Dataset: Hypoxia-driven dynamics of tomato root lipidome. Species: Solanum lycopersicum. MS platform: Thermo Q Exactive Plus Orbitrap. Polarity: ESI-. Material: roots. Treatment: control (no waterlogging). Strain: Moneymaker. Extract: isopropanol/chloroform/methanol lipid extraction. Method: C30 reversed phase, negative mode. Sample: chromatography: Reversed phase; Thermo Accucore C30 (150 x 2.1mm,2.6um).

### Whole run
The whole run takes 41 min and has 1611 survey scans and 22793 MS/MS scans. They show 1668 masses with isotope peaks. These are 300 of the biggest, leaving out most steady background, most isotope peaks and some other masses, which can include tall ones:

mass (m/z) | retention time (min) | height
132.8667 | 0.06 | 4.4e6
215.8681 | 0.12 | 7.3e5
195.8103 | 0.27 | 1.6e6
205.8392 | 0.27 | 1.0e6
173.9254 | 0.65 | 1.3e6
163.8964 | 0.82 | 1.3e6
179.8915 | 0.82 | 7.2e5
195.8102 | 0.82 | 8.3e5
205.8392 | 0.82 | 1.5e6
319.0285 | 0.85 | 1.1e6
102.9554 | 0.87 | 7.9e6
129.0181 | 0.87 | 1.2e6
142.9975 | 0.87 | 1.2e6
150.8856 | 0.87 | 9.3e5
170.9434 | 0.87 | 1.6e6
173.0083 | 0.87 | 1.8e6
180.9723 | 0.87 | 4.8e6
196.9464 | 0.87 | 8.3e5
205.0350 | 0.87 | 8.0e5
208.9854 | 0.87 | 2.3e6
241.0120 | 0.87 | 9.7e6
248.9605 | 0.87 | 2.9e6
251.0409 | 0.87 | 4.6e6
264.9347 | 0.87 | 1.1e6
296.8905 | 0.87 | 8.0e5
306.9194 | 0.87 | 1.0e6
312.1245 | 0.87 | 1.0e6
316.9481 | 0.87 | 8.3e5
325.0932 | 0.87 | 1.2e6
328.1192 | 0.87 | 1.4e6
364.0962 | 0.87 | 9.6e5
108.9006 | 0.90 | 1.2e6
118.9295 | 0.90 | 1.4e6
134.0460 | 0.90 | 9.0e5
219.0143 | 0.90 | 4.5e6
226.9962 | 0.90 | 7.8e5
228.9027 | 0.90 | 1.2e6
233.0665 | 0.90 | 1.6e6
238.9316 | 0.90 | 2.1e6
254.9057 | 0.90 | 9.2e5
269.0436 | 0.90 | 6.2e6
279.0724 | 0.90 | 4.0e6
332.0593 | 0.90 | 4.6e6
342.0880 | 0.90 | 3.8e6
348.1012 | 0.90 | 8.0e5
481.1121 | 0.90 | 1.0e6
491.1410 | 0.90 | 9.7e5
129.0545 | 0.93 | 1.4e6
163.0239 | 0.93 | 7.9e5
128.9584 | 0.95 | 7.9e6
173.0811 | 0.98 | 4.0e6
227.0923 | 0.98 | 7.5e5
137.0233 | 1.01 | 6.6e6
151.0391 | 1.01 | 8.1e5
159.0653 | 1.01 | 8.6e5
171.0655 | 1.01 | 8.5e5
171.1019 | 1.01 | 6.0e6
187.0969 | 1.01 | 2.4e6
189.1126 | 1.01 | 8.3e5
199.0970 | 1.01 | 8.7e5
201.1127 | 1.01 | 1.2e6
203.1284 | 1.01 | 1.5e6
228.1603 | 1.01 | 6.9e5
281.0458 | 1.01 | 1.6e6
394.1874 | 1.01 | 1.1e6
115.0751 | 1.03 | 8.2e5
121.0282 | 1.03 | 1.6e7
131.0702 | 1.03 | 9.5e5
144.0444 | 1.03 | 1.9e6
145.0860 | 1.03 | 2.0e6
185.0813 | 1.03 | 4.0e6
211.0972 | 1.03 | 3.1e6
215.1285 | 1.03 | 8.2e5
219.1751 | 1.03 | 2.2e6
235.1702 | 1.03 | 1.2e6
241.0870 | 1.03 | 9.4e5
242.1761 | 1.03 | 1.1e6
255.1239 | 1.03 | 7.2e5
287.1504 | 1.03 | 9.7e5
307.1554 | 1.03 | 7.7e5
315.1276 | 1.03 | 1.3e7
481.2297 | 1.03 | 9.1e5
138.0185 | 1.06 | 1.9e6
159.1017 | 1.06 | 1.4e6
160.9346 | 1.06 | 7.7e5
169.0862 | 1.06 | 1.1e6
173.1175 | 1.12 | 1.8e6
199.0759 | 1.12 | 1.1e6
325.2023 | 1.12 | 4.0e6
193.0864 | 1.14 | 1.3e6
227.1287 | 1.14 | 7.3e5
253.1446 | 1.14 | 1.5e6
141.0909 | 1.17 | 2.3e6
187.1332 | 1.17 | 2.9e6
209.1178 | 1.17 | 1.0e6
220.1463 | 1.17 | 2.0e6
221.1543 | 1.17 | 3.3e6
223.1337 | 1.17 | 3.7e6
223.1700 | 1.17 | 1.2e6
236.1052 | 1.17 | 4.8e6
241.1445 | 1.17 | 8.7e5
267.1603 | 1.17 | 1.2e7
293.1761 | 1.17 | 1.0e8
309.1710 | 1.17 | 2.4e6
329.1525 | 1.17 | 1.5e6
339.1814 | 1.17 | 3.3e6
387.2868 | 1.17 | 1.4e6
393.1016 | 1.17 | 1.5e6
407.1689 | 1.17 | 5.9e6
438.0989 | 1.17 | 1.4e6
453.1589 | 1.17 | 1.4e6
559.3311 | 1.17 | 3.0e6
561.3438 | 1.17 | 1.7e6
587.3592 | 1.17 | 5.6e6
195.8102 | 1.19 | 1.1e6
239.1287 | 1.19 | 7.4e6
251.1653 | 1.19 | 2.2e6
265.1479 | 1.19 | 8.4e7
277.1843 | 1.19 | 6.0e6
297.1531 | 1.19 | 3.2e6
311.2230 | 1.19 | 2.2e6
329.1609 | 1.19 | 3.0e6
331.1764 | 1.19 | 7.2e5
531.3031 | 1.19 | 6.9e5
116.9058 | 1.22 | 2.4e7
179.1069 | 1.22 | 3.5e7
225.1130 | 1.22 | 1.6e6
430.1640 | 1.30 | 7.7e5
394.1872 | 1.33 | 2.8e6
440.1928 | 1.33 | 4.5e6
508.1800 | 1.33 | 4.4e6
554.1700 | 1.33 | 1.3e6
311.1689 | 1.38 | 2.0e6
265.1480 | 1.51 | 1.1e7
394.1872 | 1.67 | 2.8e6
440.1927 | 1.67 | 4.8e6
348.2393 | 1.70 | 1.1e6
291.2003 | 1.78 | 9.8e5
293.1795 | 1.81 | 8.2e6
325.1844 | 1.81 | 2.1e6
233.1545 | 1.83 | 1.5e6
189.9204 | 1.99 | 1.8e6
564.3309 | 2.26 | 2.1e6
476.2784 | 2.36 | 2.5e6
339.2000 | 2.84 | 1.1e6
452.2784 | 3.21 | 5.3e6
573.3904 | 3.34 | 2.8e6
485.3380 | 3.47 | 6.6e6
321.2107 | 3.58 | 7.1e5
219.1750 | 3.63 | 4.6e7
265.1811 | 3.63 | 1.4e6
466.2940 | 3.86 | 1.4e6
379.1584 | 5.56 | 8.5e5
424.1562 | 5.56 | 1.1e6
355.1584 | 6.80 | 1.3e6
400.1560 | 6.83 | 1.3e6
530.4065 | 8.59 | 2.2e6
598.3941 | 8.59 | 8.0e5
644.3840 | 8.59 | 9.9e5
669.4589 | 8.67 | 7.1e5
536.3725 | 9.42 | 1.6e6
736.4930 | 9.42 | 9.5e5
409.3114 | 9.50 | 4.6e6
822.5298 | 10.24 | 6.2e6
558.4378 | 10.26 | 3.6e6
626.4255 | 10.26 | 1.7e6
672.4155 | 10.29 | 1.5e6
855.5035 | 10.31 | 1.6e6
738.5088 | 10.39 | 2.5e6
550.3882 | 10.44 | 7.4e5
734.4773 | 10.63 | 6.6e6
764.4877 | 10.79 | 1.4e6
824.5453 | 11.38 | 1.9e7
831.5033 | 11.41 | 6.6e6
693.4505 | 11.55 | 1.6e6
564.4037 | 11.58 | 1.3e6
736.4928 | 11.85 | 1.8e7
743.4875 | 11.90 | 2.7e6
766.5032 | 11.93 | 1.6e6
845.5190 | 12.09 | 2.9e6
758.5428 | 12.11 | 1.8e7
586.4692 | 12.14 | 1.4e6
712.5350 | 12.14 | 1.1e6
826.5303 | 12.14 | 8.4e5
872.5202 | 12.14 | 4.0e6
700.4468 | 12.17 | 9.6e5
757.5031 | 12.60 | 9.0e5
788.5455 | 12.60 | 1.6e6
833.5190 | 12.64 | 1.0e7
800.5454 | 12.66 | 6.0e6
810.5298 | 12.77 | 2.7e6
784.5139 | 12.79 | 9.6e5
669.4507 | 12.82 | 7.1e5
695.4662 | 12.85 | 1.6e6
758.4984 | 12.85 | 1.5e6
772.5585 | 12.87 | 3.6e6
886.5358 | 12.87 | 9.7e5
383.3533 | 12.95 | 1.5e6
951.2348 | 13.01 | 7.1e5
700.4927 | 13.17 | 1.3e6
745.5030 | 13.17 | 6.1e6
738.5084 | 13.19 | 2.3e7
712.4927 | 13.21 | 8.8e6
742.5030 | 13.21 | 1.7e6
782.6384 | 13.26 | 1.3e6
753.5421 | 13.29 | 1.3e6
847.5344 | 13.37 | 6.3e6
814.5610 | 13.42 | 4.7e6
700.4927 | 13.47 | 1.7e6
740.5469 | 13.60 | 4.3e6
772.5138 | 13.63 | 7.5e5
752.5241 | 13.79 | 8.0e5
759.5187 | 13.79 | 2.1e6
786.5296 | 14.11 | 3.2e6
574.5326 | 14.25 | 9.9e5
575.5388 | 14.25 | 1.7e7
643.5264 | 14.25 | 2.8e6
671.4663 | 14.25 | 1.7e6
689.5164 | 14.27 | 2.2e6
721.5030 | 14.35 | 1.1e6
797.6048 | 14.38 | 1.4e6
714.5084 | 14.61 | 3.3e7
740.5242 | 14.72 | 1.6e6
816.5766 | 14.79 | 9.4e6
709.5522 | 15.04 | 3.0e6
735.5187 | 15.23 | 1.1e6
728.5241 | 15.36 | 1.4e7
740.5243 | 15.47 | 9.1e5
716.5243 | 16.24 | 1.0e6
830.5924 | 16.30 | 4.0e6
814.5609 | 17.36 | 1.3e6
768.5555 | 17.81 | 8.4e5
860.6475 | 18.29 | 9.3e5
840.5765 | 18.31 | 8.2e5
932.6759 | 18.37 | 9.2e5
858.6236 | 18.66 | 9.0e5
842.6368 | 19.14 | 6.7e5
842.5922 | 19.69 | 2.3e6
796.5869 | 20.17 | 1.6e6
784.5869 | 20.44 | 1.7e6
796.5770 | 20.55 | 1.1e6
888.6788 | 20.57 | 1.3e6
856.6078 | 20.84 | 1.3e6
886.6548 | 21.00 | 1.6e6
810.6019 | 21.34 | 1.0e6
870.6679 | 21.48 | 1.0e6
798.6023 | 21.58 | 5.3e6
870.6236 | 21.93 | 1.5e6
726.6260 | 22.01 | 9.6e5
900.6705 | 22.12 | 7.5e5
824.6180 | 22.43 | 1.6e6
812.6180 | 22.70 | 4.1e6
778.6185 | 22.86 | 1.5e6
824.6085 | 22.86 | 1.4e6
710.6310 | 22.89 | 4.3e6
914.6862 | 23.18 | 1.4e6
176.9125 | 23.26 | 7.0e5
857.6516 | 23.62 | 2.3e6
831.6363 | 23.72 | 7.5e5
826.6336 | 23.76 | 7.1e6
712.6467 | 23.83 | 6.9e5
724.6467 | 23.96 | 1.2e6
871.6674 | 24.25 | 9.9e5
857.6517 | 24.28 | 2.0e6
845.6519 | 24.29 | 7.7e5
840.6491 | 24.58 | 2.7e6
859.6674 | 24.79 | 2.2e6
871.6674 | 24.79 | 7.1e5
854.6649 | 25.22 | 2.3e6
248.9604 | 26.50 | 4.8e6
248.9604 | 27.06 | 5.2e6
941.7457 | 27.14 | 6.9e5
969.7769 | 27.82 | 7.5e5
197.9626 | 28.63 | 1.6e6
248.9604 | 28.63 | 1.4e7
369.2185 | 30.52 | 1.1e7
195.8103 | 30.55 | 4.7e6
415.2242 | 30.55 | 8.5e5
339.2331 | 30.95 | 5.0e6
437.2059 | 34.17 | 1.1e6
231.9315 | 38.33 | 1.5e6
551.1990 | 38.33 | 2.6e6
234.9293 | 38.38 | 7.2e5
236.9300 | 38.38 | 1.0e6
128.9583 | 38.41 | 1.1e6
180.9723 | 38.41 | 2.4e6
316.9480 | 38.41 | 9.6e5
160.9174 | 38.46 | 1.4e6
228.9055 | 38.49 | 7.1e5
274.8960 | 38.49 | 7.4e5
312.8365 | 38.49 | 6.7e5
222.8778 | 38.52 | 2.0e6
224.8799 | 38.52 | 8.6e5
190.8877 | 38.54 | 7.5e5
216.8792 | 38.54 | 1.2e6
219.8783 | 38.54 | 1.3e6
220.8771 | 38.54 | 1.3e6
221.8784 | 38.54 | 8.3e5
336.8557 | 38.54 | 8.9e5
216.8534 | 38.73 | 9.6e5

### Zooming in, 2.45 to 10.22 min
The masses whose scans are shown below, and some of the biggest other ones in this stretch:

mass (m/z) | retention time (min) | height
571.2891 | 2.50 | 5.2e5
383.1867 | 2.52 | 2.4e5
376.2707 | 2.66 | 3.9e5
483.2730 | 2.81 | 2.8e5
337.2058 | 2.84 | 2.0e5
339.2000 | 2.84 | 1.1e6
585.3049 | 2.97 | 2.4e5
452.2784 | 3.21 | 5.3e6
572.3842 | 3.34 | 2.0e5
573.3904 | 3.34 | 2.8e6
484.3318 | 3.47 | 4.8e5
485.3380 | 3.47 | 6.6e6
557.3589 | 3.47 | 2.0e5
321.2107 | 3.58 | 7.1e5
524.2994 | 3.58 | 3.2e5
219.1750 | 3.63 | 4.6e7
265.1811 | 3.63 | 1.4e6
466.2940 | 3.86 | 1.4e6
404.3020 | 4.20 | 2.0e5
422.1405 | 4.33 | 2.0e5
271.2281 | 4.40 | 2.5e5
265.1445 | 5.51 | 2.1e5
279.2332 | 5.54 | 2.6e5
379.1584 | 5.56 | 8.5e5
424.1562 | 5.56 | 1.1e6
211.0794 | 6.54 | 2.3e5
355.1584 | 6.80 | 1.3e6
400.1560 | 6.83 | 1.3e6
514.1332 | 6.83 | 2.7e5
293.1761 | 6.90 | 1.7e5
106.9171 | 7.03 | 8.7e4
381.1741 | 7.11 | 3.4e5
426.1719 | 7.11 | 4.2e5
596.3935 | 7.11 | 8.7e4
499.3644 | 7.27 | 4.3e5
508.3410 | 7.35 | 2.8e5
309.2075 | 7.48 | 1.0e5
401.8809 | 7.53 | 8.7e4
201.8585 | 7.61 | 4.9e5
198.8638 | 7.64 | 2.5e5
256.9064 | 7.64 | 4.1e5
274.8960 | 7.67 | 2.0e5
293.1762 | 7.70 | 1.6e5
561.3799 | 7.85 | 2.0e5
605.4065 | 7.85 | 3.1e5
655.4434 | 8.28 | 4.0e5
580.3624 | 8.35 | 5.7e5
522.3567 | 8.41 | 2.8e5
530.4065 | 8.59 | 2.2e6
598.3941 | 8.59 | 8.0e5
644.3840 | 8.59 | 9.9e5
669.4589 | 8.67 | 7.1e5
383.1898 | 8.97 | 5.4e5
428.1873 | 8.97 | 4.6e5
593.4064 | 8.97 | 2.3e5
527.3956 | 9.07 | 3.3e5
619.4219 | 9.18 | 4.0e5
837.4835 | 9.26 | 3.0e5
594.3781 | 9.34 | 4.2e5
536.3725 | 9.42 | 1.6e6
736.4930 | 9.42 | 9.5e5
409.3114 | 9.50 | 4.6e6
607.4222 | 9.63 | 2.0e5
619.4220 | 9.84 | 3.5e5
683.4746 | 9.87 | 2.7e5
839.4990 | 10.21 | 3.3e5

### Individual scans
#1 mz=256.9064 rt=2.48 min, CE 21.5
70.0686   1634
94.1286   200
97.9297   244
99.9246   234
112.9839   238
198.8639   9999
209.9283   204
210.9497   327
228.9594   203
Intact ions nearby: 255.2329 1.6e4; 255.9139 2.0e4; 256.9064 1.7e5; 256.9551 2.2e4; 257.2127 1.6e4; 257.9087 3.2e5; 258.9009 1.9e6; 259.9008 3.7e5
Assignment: Reads as inorganic or metal-containing ion. A better scan would help confirm this. Confidence 0.78.

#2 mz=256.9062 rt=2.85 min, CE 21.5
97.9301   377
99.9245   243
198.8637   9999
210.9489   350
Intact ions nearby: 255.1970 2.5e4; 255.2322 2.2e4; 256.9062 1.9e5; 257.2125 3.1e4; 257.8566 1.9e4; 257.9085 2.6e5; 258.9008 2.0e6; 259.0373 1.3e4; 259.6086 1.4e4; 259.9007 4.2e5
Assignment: Reads as inorganic or metal-containing ion. A better scan would help confirm this. Confidence 0.78.

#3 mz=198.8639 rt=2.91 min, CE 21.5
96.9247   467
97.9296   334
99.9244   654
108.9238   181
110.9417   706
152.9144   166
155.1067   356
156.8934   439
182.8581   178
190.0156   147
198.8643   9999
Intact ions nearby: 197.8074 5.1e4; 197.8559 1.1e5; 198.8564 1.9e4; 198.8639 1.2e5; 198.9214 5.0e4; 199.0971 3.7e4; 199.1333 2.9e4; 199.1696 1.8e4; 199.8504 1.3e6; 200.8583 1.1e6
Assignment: Reads as inorganic or metal-containing ion. Confidence 0.80. The spectrum may be mixed.

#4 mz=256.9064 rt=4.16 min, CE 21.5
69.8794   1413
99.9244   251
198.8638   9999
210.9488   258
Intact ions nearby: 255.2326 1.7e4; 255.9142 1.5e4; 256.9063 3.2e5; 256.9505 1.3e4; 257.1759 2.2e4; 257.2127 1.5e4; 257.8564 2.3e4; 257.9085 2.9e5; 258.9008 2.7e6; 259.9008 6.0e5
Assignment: Reads as inorganic or metal-containing ion. A better scan would help confirm this. Confidence 0.78.

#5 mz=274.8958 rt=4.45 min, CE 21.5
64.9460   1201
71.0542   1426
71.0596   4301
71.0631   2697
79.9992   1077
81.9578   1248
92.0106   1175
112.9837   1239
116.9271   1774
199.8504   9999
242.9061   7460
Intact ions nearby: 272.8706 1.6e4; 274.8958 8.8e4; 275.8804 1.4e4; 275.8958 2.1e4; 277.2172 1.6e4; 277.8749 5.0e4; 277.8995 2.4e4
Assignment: Reads as inorganic or metal-containing ion. Confidence 0.80.

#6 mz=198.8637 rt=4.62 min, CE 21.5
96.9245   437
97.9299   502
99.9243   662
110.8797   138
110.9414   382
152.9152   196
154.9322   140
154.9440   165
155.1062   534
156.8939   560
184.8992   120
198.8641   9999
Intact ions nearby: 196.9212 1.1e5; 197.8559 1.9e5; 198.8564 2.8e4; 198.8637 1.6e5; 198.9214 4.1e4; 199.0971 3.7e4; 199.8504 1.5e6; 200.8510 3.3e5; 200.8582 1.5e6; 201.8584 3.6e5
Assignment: Reads as inorganic or metal-containing ion. Confidence 0.80.

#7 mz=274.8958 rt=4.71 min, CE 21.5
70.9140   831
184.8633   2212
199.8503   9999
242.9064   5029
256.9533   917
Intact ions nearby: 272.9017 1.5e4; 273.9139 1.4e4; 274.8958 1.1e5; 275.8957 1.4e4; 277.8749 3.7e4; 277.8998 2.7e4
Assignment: Reads as inorganic or metal-containing ion. Confidence 0.80.

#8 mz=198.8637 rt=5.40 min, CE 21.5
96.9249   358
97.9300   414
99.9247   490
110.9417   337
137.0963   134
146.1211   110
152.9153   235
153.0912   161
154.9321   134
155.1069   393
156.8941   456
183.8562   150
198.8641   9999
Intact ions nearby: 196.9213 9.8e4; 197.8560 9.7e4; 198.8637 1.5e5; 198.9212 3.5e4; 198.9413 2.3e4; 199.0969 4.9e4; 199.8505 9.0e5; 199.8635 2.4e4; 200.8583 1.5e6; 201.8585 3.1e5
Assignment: Reads as inorganic or metal-containing ion. Confidence 0.80.

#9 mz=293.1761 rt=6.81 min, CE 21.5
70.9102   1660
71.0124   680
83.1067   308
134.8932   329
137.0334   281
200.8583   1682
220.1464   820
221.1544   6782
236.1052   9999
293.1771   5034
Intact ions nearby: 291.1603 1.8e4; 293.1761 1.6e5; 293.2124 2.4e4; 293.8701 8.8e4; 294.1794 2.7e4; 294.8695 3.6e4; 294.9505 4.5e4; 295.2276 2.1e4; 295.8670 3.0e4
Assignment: C17H25O4-; most likely C17H26O4 as [M-H]-. No structure assigned. Confidence 0.97.
Structure candidates for C17H26O4 [M-H]-, most likely first:
CC(C)(C)C1=CC(O)(CCC(=O)O)C=C(C(C)(C)C)C1=O 0.36
CCOC(=O)C1=CC(O)(C(C)(C)C)C(=O)C(C(C)(C)C)=C1 0.04
(3,5-ditert-butyl-4-hydroxyphenyl) 3-hydroxypropanoate, CC(C)(C)c1cc(OC(=O)CCO)cc(C(C)(C)C)c1O 0.04
not listed 0.56
Annotated peaks:
m/z 221.1544 C14H21O2-
m/z 236.1052 C13H16O4-•
m/z 293.1771 C17H25O4- precursor

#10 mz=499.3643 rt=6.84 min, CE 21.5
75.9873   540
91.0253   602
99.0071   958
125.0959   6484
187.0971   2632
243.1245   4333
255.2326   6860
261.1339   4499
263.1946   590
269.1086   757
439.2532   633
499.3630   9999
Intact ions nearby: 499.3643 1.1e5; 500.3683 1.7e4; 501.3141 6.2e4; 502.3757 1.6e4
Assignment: The ion is C28H51O7-. Confidence 1.00.
Annotated peaks:
m/z 187.0971 C9H15O4-
m/z 243.1245 C12H19O5-
m/z 255.2326 C16H31O2-
m/z 261.1339 C12H21O6-
m/z 499.3630 C28H51O7- precursor

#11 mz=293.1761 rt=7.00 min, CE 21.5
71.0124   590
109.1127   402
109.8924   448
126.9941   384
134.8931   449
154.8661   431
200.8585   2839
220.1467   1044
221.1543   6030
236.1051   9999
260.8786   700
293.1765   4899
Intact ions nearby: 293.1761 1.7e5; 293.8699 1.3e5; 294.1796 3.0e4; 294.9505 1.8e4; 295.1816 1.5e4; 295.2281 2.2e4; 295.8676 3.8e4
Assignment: C17H25O4-; most likely C17H26O4 as [M-H]-. No structure assigned. Confidence 0.97.
Structure candidates for C17H26O4 [M-H]-, most likely first:
CC(C)(C)C1=CC(O)(CCC(=O)O)C=C(C(C)(C)C)C1=O 0.36
CCOC(=O)C1=CC(O)(C(C)(C)C)C(=O)C(C(C)(C)C)=C1 0.04
(3,5-ditert-butyl-4-hydroxyphenyl) 3-hydroxypropanoate, CC(C)(C)c1cc(OC(=O)CCO)cc(C(C)(C)C)c1O 0.04
not listed 0.56
Annotated peaks:
m/z 220.1467 C14H20O2-•
m/z 221.1543 C14H21O2-
m/z 236.1051 C13H16O4-•
m/z 293.1765 C17H25O4- precursor

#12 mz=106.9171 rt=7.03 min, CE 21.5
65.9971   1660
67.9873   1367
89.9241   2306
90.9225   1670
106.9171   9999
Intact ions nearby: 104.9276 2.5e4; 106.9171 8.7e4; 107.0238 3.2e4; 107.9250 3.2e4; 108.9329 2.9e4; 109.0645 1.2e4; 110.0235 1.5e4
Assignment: Reads as inorganic or metal-containing ion. Confidence 0.65.

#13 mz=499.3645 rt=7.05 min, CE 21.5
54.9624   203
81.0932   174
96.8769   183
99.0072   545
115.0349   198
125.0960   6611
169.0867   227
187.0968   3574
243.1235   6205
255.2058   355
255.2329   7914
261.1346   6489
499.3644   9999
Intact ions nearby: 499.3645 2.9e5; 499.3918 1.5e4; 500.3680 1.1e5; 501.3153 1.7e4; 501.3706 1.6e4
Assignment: The ion is C28H51O7-. Confidence 1.00. Class: Glycerolipids.
Annotated peaks:
m/z 187.0968 C9H15O4-
m/z 243.1235 C12H19O5-
m/z 255.2329 C16H31O2-
m/z 261.1346 C12H21O6-
m/z 499.3644 C28H51O7- precursor

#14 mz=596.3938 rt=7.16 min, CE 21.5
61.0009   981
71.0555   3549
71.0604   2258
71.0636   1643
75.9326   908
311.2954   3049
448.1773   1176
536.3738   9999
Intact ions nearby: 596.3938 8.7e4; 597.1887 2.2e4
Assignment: lysophosphatidylcholine; LPC 20:0; C28H58NO7P; [M+HCOO]-.
Annotated peaks:
m/z 311.2954 C20H39O2-

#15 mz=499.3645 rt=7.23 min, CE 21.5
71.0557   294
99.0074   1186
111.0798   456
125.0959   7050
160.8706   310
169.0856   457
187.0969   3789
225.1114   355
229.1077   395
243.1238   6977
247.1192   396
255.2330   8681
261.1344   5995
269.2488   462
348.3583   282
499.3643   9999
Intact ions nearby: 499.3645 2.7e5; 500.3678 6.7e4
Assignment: The ion is C28H51O7-. Confidence 1.00.
Annotated peaks:
m/z 187.0969 C9H15O4-
m/z 229.1077 C11H17O5-
m/z 243.1238 C12H19O5-
m/z 247.1192 C11H19O6-
m/z 255.2330 C16H31O2-
m/z 261.1344 C12H21O6-
m/z 269.2488 C17H33O2-
m/z 499.3643 C28H51O7- precursor

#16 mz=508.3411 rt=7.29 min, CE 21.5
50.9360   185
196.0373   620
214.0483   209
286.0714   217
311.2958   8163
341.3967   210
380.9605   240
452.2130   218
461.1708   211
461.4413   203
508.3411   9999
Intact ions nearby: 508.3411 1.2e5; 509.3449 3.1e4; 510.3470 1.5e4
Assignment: Lipid: LPE 20:0 (C25H52NO7P, [M-H]-).
Annotated peaks:
m/z 196.0373 C5H11NO5P-
m/z 311.2958 C20H39O2-
m/z 508.3411 C25H51NO7P- precursor

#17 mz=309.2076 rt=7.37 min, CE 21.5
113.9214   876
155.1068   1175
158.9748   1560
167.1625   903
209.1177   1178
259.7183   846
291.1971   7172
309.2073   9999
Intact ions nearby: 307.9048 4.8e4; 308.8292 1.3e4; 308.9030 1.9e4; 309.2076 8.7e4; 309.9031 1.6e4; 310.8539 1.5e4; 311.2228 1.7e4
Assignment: The ion is C18H29O4-. Confidence 0.97.
Annotated peaks:
m/z 155.1068 C9H15O2-
m/z 209.1177 C12H17O3-
m/z 291.1971 C18H27O3-
m/z 309.2073 C18H29O4- precursor

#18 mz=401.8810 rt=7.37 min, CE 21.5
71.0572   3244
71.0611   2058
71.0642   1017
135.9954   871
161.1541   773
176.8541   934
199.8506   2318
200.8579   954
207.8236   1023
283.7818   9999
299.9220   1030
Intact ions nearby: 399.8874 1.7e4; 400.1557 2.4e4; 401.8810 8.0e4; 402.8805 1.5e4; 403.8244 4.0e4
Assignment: Reads as inorganic or metal-containing ion. Confidence 0.80.

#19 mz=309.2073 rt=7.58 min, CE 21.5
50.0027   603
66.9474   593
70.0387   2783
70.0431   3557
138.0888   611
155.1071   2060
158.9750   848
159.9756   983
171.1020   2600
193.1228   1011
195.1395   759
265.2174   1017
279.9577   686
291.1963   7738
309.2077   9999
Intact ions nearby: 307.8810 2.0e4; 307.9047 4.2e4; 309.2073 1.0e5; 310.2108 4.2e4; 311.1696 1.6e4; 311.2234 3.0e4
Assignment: C18H29O4-; most likely C18H30O4 as [M-H]-. No structure assigned. Confidence 0.92.
Annotated peaks:
m/z 155.1071 C9H15O2-
m/z 171.1020 C9H15O3-
m/z 193.1228 C12H17O2-
m/z 195.1395 C12H19O2-
m/z 265.2174 C17H29O2-
m/z 291.1963 C18H27O3-
m/z 309.2077 C18H29O4- precursor

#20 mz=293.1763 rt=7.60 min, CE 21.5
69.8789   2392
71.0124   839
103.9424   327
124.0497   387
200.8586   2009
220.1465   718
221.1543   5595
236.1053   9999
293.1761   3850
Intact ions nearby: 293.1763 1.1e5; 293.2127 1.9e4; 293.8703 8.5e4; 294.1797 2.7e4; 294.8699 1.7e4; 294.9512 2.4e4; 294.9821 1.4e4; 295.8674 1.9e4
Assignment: C17H25O4-; most likely C17H26O4 as [M-H]-. No structure assigned. Confidence 0.97.
Structure candidates for C17H26O4 [M-H]-, most likely first:
CC(C)(C)C1=CC(O)(CCC(=O)O)C=C(C(C)(C)C)C1=O 0.36
CCOC(=O)C1=CC(O)(C(C)(C)C)C(=O)C(C(C)(C)C)=C1 0.04
(3,5-ditert-butyl-4-hydroxyphenyl) 3-hydroxypropanoate, CC(C)(C)c1cc(OC(=O)CCO)cc(C(C)(C)C)c1O 0.04
not listed 0.56
Annotated peaks:
m/z 221.1543 C14H21O2-
m/z 236.1053 C13H16O4-•
m/z 293.1761 C17H25O4- precursor

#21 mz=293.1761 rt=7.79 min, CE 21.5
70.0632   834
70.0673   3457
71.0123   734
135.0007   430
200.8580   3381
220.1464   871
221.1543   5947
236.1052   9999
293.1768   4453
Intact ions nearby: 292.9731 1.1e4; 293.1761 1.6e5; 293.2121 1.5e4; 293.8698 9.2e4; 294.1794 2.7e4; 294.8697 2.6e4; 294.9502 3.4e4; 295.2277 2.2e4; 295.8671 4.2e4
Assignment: C17H25O4-; most likely C17H26O4 as [M-H]-. No structure assigned. Confidence 0.95.
Structure candidates for C17H26O4 [M-H]-, most likely first:
CC(C)(C)C1=CC(O)(CCC(=O)O)C=C(C(C)(C)C)C1=O 0.35
CCOC(=O)C1=CC(O)(C(C)(C)C)C(=O)C(C(C)(C)C)=C1 0.04
(3,5-ditert-butyl-4-hydroxyphenyl) 3-hydroxypropanoate, CC(C)(C)c1cc(OC(=O)CCO)cc(C(C)(C)C)c1O 0.04
not listed 0.57
Annotated peaks:
m/z 221.1543 C14H21O2-
m/z 236.1052 C13H16O4-•
m/z 293.1768 C17H25O4- precursor

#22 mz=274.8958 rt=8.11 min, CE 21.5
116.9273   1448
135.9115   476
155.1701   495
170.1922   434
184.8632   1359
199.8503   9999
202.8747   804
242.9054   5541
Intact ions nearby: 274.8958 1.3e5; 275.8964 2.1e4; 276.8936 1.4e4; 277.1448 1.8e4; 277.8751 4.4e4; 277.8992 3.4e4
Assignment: Reads as inorganic or metal-containing ion. Confidence 0.80.

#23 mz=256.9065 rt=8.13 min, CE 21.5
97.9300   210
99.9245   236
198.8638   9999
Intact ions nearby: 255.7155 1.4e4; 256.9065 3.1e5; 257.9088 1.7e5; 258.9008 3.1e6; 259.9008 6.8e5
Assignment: Reads as inorganic or metal-containing ion. A better scan would help confirm this. Confidence 0.78.

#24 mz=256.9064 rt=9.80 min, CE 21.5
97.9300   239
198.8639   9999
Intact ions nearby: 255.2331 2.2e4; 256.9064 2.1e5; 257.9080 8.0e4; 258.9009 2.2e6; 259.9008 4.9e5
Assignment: Reads as inorganic or metal-containing ion. A better scan would help confirm this. Confidence 0.78.

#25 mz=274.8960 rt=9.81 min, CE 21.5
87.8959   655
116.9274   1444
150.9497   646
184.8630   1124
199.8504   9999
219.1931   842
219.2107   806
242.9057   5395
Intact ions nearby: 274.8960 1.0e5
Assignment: Reads as inorganic or metal-containing ion. Confidence 0.80.

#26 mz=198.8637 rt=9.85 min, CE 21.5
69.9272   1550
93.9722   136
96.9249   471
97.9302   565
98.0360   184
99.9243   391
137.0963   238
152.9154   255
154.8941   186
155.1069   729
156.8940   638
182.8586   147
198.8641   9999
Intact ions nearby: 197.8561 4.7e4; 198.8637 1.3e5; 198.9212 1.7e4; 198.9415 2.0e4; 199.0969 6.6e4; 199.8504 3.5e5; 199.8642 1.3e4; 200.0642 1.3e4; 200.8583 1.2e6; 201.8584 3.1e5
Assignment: Reads as inorganic or metal-containing ion. Confidence 0.80.

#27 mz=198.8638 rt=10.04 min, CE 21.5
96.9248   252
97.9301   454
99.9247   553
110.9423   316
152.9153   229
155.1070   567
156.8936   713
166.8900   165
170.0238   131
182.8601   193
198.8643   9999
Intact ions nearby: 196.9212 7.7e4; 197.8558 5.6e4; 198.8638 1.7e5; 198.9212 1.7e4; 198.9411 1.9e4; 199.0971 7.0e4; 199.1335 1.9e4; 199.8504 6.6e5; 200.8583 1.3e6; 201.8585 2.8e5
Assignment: Reads as inorganic or metal-containing ion. Confidence 0.80.

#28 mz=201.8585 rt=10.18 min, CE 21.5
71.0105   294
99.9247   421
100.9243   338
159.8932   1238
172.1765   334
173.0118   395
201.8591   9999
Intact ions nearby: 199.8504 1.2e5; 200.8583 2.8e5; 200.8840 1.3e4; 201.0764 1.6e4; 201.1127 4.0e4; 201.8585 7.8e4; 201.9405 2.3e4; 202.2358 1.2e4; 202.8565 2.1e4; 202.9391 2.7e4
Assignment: Reads as inorganic or metal-containing ion. Confidence 0.80.

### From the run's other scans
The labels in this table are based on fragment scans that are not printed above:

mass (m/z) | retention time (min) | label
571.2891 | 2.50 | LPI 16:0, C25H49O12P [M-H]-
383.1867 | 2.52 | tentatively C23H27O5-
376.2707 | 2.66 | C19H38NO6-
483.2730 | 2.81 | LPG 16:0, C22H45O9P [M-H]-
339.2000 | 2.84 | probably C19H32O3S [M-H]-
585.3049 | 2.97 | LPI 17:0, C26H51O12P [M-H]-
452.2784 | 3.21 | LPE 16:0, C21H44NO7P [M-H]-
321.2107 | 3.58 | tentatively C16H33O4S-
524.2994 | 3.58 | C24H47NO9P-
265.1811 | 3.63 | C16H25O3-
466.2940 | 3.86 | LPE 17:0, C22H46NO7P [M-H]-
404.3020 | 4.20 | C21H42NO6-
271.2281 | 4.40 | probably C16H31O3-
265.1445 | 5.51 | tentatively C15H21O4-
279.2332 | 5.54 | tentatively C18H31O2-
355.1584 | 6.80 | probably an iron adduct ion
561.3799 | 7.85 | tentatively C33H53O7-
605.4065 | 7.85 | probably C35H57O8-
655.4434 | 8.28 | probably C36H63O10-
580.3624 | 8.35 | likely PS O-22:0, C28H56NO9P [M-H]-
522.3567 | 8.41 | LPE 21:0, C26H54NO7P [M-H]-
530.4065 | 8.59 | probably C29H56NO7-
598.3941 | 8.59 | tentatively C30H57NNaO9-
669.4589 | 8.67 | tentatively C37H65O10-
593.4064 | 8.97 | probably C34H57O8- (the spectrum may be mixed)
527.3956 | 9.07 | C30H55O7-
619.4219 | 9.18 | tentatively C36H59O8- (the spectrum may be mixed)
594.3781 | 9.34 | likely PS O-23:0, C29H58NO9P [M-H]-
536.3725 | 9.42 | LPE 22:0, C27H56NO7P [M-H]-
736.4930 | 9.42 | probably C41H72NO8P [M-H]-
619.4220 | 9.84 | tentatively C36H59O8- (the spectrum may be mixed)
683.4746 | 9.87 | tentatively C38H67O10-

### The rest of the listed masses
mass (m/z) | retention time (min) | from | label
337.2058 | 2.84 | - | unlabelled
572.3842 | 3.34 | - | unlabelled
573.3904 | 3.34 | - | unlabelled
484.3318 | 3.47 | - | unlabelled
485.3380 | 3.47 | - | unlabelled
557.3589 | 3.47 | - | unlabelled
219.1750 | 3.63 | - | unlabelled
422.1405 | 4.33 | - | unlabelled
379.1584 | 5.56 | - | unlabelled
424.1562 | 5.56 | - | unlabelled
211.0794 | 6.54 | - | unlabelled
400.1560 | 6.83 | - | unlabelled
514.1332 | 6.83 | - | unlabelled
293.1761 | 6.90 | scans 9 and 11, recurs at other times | probably C17H26O4 [M-H]- (perhaps background, or a peak's tail)
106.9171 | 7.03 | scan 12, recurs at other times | probably an inorganic or metal-containing ion (perhaps background, or a peak's tail)
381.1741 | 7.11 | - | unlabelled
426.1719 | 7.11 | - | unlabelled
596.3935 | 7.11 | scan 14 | LPC 20:0, C28H58NO7P [M+HCOO]-
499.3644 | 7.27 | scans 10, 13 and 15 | C28H51O7-
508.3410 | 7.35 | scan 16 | LPE 20:0, C25H52NO7P [M-H]-
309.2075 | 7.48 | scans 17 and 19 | probably C18H30O4 [M-H]-
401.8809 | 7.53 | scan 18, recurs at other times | probably an inorganic or metal-containing ion (perhaps background, or a peak's tail)
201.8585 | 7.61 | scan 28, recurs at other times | probably an inorganic or metal-containing ion (perhaps background, or a peak's tail)
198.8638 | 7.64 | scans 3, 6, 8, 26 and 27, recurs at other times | probably an inorganic or metal-containing ion (perhaps background, or a peak's tail)
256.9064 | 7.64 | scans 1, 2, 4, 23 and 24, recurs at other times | probably an inorganic or metal-containing ion (perhaps background, or a peak's tail)
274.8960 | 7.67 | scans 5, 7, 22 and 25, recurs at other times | probably an inorganic or metal-containing ion (perhaps background, or a peak's tail)
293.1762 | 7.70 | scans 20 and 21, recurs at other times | probably C17H26O4 [M-H]- (perhaps background, or a peak's tail)
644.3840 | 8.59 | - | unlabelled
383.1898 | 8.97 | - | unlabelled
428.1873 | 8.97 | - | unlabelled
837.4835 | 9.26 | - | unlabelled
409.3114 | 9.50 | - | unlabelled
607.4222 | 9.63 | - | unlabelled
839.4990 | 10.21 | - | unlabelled